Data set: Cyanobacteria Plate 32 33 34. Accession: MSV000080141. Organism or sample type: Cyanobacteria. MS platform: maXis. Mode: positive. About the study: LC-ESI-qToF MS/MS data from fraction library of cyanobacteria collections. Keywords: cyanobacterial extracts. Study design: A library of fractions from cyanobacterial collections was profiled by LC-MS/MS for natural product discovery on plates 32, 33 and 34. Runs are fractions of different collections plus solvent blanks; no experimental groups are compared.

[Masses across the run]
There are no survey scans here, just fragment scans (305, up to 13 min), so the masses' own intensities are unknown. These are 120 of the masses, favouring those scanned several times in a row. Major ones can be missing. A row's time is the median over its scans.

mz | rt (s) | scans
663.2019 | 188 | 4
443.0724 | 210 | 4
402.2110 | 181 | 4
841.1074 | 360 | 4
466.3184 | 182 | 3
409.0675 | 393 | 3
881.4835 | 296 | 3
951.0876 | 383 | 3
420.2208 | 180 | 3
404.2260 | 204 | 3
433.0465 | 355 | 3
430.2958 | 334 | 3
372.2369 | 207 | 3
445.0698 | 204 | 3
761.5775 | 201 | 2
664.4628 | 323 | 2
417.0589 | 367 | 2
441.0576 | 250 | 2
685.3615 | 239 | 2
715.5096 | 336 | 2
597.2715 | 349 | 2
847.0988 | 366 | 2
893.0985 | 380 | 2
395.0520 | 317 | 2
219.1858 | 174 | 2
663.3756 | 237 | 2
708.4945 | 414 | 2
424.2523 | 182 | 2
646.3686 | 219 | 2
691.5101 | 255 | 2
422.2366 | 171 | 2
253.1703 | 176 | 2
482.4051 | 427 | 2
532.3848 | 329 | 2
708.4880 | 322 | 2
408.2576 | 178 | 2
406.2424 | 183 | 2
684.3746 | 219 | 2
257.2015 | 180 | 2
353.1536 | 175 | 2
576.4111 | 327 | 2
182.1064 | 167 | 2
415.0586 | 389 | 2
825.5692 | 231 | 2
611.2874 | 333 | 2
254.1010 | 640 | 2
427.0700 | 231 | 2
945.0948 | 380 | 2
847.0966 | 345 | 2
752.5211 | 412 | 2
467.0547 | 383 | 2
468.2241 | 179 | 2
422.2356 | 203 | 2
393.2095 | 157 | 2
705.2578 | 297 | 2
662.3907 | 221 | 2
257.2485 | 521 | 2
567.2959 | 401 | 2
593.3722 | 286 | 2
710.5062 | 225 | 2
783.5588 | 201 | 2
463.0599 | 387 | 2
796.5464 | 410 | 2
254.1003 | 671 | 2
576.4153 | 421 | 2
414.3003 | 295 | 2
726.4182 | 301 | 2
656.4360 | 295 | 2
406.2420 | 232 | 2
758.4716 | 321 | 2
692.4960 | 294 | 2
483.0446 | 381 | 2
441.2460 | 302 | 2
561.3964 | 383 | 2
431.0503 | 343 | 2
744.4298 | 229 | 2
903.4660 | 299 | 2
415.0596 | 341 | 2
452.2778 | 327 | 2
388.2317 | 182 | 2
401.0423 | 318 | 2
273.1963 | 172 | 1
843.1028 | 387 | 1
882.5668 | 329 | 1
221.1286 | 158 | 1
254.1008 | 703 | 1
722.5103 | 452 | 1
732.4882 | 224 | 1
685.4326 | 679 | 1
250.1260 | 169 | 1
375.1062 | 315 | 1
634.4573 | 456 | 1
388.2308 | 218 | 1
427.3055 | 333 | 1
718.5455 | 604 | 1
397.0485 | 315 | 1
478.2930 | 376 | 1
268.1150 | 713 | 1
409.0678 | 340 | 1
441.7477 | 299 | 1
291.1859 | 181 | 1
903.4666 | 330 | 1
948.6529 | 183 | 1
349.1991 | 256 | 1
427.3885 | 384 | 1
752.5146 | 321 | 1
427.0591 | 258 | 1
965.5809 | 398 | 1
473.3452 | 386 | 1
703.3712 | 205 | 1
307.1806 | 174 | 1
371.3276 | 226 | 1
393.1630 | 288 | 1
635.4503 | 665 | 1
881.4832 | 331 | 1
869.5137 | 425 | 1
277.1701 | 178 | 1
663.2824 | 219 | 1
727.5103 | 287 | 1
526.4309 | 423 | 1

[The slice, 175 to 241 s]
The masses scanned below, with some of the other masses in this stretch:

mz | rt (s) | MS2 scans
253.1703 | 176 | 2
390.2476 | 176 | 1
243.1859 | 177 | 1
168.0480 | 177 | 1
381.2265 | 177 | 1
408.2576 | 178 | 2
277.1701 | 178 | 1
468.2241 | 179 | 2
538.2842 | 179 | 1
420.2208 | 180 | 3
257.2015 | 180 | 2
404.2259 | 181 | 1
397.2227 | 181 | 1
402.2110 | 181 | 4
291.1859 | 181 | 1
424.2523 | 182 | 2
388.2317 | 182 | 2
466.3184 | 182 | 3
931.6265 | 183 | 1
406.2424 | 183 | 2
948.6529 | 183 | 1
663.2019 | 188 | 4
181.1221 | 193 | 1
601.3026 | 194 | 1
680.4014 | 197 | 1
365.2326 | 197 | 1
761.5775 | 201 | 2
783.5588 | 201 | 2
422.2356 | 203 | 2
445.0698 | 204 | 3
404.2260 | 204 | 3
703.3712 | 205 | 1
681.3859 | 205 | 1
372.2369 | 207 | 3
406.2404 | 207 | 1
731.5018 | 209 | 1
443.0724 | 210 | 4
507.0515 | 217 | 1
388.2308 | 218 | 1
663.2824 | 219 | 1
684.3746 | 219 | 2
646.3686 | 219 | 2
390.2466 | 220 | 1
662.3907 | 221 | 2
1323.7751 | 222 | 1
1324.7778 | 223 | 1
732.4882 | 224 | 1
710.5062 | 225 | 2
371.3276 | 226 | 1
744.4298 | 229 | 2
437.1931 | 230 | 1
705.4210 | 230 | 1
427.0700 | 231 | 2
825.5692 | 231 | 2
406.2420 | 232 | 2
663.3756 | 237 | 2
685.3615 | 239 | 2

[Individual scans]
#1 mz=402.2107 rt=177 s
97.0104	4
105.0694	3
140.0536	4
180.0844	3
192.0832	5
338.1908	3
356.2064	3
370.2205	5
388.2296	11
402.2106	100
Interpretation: Precursor loses CH2O2 to 356.2064. By mass alone: 105.0694 C8H9+. No confident formula. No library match.

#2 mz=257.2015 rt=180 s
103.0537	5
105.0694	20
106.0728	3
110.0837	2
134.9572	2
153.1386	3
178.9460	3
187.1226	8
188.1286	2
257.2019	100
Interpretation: Composition C17H25N2+; not identified further.
Peak formulas, by exact mass:
- m/z 257.2019 C17H25N2+ precursor
- m/z 187.1226 C12H15N2+ (loss of C5H10)
- m/z 153.1386 C9H17N2+
- m/z 105.0694 C8H9+
- m/z 103.0537 C8H7+

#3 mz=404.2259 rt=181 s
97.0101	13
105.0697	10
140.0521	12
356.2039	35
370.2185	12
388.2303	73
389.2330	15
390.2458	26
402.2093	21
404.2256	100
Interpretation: By mass alone: 105.0697 C8H9+. No confident formula. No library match.

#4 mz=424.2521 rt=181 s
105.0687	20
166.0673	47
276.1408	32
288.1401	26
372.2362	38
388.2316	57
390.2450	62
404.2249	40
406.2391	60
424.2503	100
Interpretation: Ion formula probably C23H38NO4S+.
Peak formulas, by exact mass:
- m/z 424.2503 C23H38NO4S+ precursor
- m/z 406.2391 C23H36NO3S+ (loss of H2O)
- m/z 388.2316 C23H34NO2S+ (loss of 2 H2O)
- m/z 276.1408 C16H22NOS+
- m/z 166.0673 C9H12NS+

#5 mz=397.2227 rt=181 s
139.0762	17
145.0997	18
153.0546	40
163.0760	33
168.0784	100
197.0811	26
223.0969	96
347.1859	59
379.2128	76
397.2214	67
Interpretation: Likely formula C21H32O7 ([M+H]+, ion C21H33O7+).
Peak formulas, by exact mass:
- m/z 397.2214 C21H33O7+ precursor
- m/z 379.2128 C21H31O6+ (loss of H2O)
- m/z 347.1859 C20H27O5+
- m/z 223.0969 C12H15O4+
- m/z 197.0811 C10H13O4+
- m/z 168.0784 C9H12O3+•
- m/z 163.0760 C10H11O2+
- m/z 153.0546 C8H9O3+
- m/z 139.0762 C8H11O2+

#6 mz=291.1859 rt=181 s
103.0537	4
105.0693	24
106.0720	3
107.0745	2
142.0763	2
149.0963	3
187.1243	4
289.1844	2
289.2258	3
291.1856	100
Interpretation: Likely formula C20H22N2 ([M+H]+, ion C20H23N2+). A better scan would help confirm this.
Peak formulas, by exact mass:
- m/z 291.1856 C20H23N2+ precursor
- m/z 105.0693 C8H9+
- m/z 103.0537 C8H7+

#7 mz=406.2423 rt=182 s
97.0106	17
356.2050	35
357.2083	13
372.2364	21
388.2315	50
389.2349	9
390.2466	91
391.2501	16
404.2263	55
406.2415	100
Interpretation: Ion formula probably C23H36NO3S+.

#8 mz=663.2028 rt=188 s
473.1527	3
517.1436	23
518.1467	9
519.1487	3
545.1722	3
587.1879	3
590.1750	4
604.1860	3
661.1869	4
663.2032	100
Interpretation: Precursor loses C6H10O4 to 517.1436. Ranked ion formulas (unconfirmed): C30H35N2O15+, score 0.32. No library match.

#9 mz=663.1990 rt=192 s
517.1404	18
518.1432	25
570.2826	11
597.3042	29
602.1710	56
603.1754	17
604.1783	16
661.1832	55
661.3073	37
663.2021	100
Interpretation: Precursor loses C6H10O4 to 517.1404. No confident formula. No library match.

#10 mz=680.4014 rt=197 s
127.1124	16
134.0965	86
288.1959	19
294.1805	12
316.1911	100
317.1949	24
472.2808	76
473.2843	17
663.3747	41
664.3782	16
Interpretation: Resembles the [M+H]+ spectrum of Carmabin B (COc1ccc(CC(C(N)=O)N(C)C(=O)C(C)N(C)C(=O)C(C)NC(=O)C(Cc2ccccc2)N(C)C(=O)C(C)CC(C)CCCCC(C)=O)cc1, m/z 722.4487); the precursor differs by -C3H6. So [M+H]+ of C37H53N5O7. The formula is firmer than the structure.
Peak formulas, by exact mass:
- m/z 663.3747 C37H51N4O7+ (loss of NH3)
- m/z 472.2808 C26H38N3O5+
- m/z 316.1911 C19H26NO3+
- m/z 294.1805 C15H24N3O3+
- m/z 288.1959 C18H26NO2+
- m/z 134.0965 C9H12N+
- m/z 127.1124 C8H15O+

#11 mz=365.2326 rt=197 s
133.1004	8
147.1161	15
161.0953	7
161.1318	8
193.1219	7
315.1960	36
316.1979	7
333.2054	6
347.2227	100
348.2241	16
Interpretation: Likely formula C21H32O5 ([M+H]+, ion C21H33O5+).
Peak formulas, by exact mass:
- m/z 347.2227 C21H31O4+ (loss of H2O)
- m/z 333.2054 C20H29O4+ (loss of CH4O)
- m/z 315.1960 C20H27O3+
- m/z 193.1219 C12H17O2+
- m/z 161.1318 C12H17+
- m/z 161.0953 C11H13O+
- m/z 147.1161 C11H15+
- m/z 133.1004 C10H13+

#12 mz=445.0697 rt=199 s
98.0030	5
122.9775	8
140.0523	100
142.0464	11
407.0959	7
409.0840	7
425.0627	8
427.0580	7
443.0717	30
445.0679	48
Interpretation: Ranked ion formulas (unconfirmed): C17H15F2N2O10+, score 0.36. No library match.

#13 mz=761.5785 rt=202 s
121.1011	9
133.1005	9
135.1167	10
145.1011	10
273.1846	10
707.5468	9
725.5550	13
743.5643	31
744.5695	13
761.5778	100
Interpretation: Likely formula C42H80O11 ([M+H]+, ion C42H81O11+).
Peak formulas, by exact mass:
- m/z 761.5778 C42H81O11+ precursor
- m/z 743.5643 C42H79O10+ (loss of H2O)
- m/z 725.5550 C42H77O9+ (loss of 2 H2O)
- m/z 707.5468 C42H75O8+ (loss of 3 H2O)
- m/z 273.1846 C18H25O2+
- m/z 145.1011 C11H13+
- m/z 135.1167 C10H15+
- m/z 133.1005 C10H13+
- m/z 121.1011 C9H13+
Possible structures for C42H80O11 [M+H]+ (probability):
- 0.12 Caylobolide B, CCCCC(C)C1CC(O)CCCC(O)CC(O)CC(O)CCCC(O)CCCC(O)CCCC(O)CCCC(O)CC(O)CCCC(C)=CC(=O)O1
- 0.88 none of these

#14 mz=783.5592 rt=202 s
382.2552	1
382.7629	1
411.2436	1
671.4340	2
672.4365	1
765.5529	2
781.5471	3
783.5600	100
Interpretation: Elutes with scan 13, and together they fit one molecule, C42H80O11, as [M+H]+ there and [M+Na]+ here. The ion is then C42H80NaO11+.

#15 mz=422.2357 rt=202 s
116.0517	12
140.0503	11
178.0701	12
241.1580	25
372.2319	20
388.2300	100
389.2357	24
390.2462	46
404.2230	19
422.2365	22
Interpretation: Ion formula probably C23H36NO4S+.

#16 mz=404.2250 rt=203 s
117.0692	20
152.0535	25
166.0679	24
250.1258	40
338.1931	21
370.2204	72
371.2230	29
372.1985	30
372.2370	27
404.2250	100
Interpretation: Ion formula probably C23H34NO3S+. This ion alone may not settle the call.
Peak formulas, by exact mass:
- m/z 404.2250 C23H34NO3S+ precursor
- m/z 372.1985 C22H30NO2S+ (loss of CH4O)
- m/z 338.1931 C22H28NS+
- m/z 250.1258 C14H20NOS+
- m/z 166.0679 C9H12NS+
- m/z 152.0535 C8H10NS+
- m/z 117.0692 C9H9+

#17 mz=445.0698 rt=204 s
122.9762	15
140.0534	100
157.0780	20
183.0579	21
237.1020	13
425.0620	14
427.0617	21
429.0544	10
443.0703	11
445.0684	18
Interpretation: Ion formula probably C17H26Cl3N2O3S+. What was isolated is the M+2 isotope of that ion.

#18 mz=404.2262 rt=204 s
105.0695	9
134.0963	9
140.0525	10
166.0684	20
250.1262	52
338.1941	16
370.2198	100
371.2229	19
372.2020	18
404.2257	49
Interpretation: Ion formula probably C23H34NO3S+. This ion alone may not settle the call.

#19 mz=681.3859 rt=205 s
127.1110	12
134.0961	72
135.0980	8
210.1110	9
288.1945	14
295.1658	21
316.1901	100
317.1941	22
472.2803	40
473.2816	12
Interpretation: By mass alone: 134.0961 C9H12N+. No confident formula. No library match.

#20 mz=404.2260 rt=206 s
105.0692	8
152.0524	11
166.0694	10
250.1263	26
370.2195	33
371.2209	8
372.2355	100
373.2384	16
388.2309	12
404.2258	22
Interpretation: Ion formula probably C23H34NO3S+. This ion alone may not settle the call.

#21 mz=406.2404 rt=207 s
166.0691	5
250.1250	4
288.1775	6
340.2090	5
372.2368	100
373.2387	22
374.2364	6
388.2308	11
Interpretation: Precursor loses H2O to 388.2308. Ranked ion formulas (unconfirmed): C23H36NO3S+, score 0.34. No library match.

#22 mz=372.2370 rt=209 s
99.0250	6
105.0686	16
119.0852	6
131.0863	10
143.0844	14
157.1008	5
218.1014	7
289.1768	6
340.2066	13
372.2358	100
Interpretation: By mass alone: 157.1008 C12H13+, 131.0863 C10H11+, 119.0852 C9H11+. No confident formula. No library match.

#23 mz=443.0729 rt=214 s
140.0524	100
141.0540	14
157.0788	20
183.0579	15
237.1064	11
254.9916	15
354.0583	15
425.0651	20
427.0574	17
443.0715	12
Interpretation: Likely formula C17H25Cl3N2O3S ([M+H]+, ion C17H26Cl3N2O3S+).
Peak formulas, by exact mass:
- m/z 443.0715 C17H26Cl3N2O3S+ precursor
- m/z 354.0583 C13H20Cl2N2O3S+•
- m/z 140.0524 C7H10NS+

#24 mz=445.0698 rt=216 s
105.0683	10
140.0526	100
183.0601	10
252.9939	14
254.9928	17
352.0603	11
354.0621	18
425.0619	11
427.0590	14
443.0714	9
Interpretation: Precursor loses H2O to 427.0590, HF to 425.0619. Ranked ion formulas (unconfirmed): C17H18FN2O9S+, score 0.80; C18H16F3N2O6S+, score 0.18. Top candidate: [M+H]+ of C17H17FN2O9S. Assuming C17H18FN2O9S+: assigned product ions: 427.0590 C17H16FN2O8S+, 425.0619 C17H17N2O9S+, 140.0526 C7H10NS+. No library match.

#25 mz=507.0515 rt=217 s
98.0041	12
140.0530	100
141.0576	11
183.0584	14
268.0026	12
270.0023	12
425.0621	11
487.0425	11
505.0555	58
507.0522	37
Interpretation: Precursor loses HF to 487.0425. No confident formula. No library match.

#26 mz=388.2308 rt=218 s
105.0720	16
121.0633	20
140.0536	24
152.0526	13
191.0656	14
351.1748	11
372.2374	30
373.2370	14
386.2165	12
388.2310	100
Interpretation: No confident formula. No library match.

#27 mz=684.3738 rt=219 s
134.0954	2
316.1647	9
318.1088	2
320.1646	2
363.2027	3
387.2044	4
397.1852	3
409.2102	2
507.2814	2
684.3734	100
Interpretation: [M+Na]+ of C37H51N5O6; probably Dragomabin, C#CCCCCC(C)C(=O)N(C)C(Cc1ccccc1)C(=O)NC(C)C(=O)N(C)C(C)C(=O)N(C)C(Cc1ccc(OC)cc1)C(N)=O or a near isomer.
Peak formulas, by exact mass:
- m/z 684.3734 C37H51N5NaO6+ precursor
- m/z 507.2814 C28H40N2NaO5+
- m/z 320.1646 C21H22NO2+
- m/z 134.0954 C9H12N+

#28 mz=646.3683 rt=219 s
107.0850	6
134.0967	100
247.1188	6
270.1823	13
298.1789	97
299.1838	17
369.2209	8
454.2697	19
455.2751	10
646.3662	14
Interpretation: By mass alone: 134.0967 C9H12N+, 107.0850 C8H11+. No confident formula. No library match.

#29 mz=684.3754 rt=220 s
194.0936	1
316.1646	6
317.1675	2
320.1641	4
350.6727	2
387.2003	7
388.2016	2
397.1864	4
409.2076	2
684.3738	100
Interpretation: [M+Na]+ of C37H51N5O6; probably Dragomabin, C#CCCCCC(C)C(=O)N(C)C(Cc1ccccc1)C(=O)NC(C)C(=O)N(C)C(C)C(=O)N(C)C(Cc1ccc(OC)cc1)C(N)=O or a near isomer. Class: Carboxylic acids and derivatives.

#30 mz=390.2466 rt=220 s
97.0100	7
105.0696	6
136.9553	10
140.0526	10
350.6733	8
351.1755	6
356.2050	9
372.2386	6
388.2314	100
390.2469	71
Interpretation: Ion formula probably C23H36NO2S+.

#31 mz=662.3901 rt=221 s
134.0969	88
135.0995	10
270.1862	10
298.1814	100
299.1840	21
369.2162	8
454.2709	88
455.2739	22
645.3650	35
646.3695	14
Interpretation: Appears at about the same time as scan 27, and together they fit one molecule, C37H51N5O6, as [M+Na]+ there and [M+H]+ here. Tentatively Dragomabin, C#CCCCCC(C)C(=O)N(C)C(Cc1ccccc1)C(=O)NC(C)C(=O)N(C)C(C)C(=O)N(C)C(Cc1ccc(OC)cc1)C(N)=O or a related isomer (C37H51N5O6, [M+H]+).
Peak formulas, by exact mass:
- m/z 645.3650 C37H49N4O6+ (loss of NH3)
- m/z 369.2162 C22H29N2O3+
- m/z 298.1814 C19H24NO2+
- m/z 270.1862 C18H24NO+
- m/z 134.0969 C9H12N+

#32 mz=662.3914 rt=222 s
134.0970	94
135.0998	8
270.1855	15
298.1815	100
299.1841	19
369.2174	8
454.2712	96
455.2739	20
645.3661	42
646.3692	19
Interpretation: Appears at about the same time as scan 27, and the two masses fit one molecule, C37H51N5O6, as [M+Na]+ there and [M+H]+ here. Tentatively Dragomabin, C#CCCCCC(C)C(=O)N(C)C(Cc1ccccc1)C(=O)NC(C)C(=O)N(C)C(C)C(=O)N(C)C(Cc1ccc(OC)cc1)C(N)=O or a related isomer (C37H51N5O6, [M+H]+).
Peak formulas, by exact mass:
- m/z 645.3661 C37H49N4O6+ (loss of NH3)
- m/z 369.2174 C22H29N2O3+
- m/z 298.1815 C19H24NO2+
- m/z 270.1855 C18H24NO+
- m/z 134.0970 C9H12N+

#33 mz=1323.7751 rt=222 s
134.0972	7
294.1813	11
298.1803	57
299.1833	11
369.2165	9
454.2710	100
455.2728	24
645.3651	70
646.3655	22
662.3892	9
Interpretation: Tentatively Dragomabin, C#CCCCCC(C)C(=O)N(C)C(Cc1ccccc1)C(=O)NC(C)C(=O)N(C)C(C)C(=O)N(C)C(Cc1ccc(OC)cc1)C(N)=O or a related isomer (C37H51N5O6, [2M+H]+). Class: Carboxylic acids and derivatives. This ion alone may not settle the call.
Peak formulas, by exact mass:
- m/z 298.1803 C19H24NO2+
- m/z 294.1813 C15H24N3O3+
- m/z 134.0972 C9H12N+

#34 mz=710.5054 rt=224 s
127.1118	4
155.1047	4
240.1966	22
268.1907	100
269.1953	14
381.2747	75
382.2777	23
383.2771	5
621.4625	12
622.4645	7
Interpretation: Ion formula probably C37H68N5O8+.
Peak formulas, by exact mass:
- m/z 381.2747 C21H37N2O4+
- m/z 268.1907 C15H26NO3+
- m/z 240.1966 C14H26NO2+
- m/z 127.1118 C8H15O+

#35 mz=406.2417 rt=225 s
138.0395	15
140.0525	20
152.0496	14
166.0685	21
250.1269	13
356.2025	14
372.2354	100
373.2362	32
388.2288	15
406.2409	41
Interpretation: Precursor loses H2O to 388.2288. No confident formula. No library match.

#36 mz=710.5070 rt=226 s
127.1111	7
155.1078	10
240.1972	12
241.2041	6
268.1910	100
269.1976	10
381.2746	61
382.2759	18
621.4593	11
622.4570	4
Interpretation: Ion formula probably C37H68N5O8+.
Peak formulas, by exact mass:
- m/z 622.4570 C33H60N5O6+ (loss of C4H8O2)
- m/z 621.4593 C34H61N4O6+ (loss of C3H7NO2)
- m/z 381.2746 C21H37N2O4+
- m/z 269.1976 C13H25N4O2+
- m/z 268.1910 C15H26NO3+
- m/z 240.1972 C14H26NO2+
- m/z 127.1111 C8H15O+

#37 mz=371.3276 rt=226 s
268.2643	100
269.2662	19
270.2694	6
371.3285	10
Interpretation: Ion formula probably C21H43N2O3+.
Peak formulas, by exact mass:
- m/z 371.3285 C21H43N2O3+ precursor
- m/z 268.2643 C17H34NO+

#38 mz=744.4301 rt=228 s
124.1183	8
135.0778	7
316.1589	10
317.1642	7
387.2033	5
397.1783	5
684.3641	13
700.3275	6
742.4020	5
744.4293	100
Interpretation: Likely formula C40H59N5O7 ([M+Na]+, ion C40H59N5NaO7+). This ion alone may not settle the call.
Peak formulas, by exact mass:
- m/z 744.4293 C40H59N5NaO7+ precursor
- m/z 684.3641 C38H51N3NaO7+ (loss of C2H8N2)
- m/z 316.1589 C10H23N5NaO5+
- m/z 135.0778 C7H12NaO+

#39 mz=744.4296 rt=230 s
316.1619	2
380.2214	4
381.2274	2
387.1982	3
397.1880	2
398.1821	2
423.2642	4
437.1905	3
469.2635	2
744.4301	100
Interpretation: Ion formula probably C40H59N5NaO7+. This ion alone may not settle the call.

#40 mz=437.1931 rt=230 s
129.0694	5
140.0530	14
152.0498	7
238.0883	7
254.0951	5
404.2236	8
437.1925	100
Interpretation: Ion formula probably C24H30NaO6+. A better scan would help confirm this.

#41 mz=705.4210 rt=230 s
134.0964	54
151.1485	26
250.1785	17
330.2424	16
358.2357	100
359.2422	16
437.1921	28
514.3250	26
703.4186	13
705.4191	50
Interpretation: Ion formula probably C40H57N4O7+. Class: Carboxylic acids and derivatives.
Peak formulas, by exact mass:
- m/z 705.4191 C40H57N4O7+ precursor
- m/z 514.3250 C29H44N3O5+
- m/z 437.1921 C24H27N3O5+•
- m/z 330.2424 C21H32NO2+
- m/z 151.1485 C11H19+
- m/z 134.0964 C9H12N+

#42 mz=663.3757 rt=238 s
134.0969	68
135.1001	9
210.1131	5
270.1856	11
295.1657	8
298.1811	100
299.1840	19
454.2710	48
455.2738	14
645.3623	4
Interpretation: Likely formula C37H50N4O7 ([M+H]+, ion C37H51N4O7+).
Peak formulas, by exact mass:
- m/z 645.3623 C37H49N4O6+ (loss of H2O)
- m/z 298.1811 C19H24NO2+
- m/z 295.1657 C15H23N2O4+
- m/z 270.1856 C18H24NO+
- m/z 210.1131 C11H16NO3+
- m/z 134.0969 C9H12N+
Possible structures for C37H50N4O7 [M+H]+ (probability):
- 0.13 C#CCCCCC(C)C(=O)N(C)C(Cc1ccccc1)C(=O)NC(C)C(=O)N(C)C(C)C(=O)N(C)C(Cc1ccc(OC)cc1)C(=O)O (in silico)
- 0.87 none of these

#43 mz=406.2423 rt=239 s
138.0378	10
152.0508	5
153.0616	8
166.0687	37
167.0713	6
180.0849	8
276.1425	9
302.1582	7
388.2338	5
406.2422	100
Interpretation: Ion formula probably C23H36NO3S+.
Peak formulas, by exact mass:
- m/z 406.2422 C23H36NO3S+ precursor
- m/z 302.1582 C18H24NOS+
- m/z 276.1425 C16H22NOS+
- m/z 180.0849 C10H14NS+
- m/z 166.0687 C9H12NS+
- m/z 153.0616 C8H11NS+•
- m/z 138.0378 C7H8NS+

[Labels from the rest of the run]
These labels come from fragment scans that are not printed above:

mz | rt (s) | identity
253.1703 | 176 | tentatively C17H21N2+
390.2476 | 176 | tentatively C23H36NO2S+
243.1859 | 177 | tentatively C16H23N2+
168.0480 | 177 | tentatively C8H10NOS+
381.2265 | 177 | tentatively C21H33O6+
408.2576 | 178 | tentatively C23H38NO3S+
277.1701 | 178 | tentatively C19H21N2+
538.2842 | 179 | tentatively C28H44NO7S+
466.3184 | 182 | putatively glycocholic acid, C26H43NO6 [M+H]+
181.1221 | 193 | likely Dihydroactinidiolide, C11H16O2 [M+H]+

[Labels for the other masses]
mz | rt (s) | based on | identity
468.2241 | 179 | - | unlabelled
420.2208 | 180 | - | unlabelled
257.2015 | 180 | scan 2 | C17H25N2+
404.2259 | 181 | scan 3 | unlabelled
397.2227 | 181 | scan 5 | probably C21H32O7 [M+H]+
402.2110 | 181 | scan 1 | unlabelled
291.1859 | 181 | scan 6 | probably C20H22N2 [M+H]+
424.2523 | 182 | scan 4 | tentatively C23H38NO4S+
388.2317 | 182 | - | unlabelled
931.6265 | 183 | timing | probably [2M+H]+ of the molecule that gives 466.3184 (putatively glycocholic acid)
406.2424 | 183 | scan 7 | tentatively C23H36NO3S+
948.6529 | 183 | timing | probably [2M+NH4]+ of the molecule that gives 466.3184 (putatively glycocholic acid)
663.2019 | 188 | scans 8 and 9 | unlabelled
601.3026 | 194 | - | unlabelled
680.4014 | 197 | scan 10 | probably C37H53N5O7 [M+H]+
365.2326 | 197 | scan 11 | probably C21H32O5 [M+H]+
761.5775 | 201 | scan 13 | probably C42H80O11 [M+H]+
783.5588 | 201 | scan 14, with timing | probably [M+Na]+ of the molecule that gives 761.5775 (C42H80O11)
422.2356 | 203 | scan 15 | tentatively C23H36NO4S+
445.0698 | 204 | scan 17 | perhaps an isotope peak of C17H26Cl3N2O3S+
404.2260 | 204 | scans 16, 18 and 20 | tentatively C23H34NO3S+
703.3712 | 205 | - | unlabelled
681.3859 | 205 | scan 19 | unlabelled
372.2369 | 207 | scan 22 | unlabelled
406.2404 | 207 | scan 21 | unlabelled
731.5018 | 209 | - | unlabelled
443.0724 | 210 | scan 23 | probably C17H25Cl3N2O3S [M+H]+
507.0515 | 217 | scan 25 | unlabelled
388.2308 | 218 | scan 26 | unlabelled
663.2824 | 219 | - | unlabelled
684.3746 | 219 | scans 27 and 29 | likely Dragomabin or an isomer, C37H51N5O6 [M+Na]+
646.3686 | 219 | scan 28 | unlabelled
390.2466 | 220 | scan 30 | tentatively C23H36NO2S+
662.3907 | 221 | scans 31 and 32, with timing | probably [M+H]+ of the molecule that gives 684.3746 (likely Dragomabin or an isomer)
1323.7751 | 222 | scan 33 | tentatively Dragomabin or an isomer, C37H51N5O6 [2M+H]+
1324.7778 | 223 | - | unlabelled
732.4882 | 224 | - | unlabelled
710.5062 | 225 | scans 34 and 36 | tentatively C37H68N5O8+
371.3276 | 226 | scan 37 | tentatively C21H43N2O3+
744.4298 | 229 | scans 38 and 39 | probably C40H59N5O7 [M+Na]+
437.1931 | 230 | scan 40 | tentatively C24H30NaO6+
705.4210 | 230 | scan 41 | tentatively C40H57N4O7+
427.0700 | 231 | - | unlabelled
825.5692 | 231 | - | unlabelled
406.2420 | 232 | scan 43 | tentatively C23H36NO3S+
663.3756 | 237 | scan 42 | probably C37H50N4O7 [M+H]+
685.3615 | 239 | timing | probably [M+Na]+ of the molecule that gives 663.3756 (C37H50N4O7)

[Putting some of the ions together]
- At 182 s, 3 masses probably come from one molecule, putatively glycocholic acid (C26H43NO6): 466.3184 [M+H]+, 931.6265 [2M+H]+ and 948.6529 [2M+NH4]+.
- At 201 s, 2 masses probably come from one molecule, C42H80O11: 761.5775 [M+H]+ and 783.5588 [M+Na]+.
- At 219 s, 2 masses probably come from one molecule, likely Dragomabin or an isomer (C37H51N5O6): 684.3746 [M+Na]+ and 662.3907 [M+H]+.
- At 237 s, 2 masses probably come from one molecule, C37H50N4O7: 663.3756 [M+H]+ and 685.3615 [M+Na]+.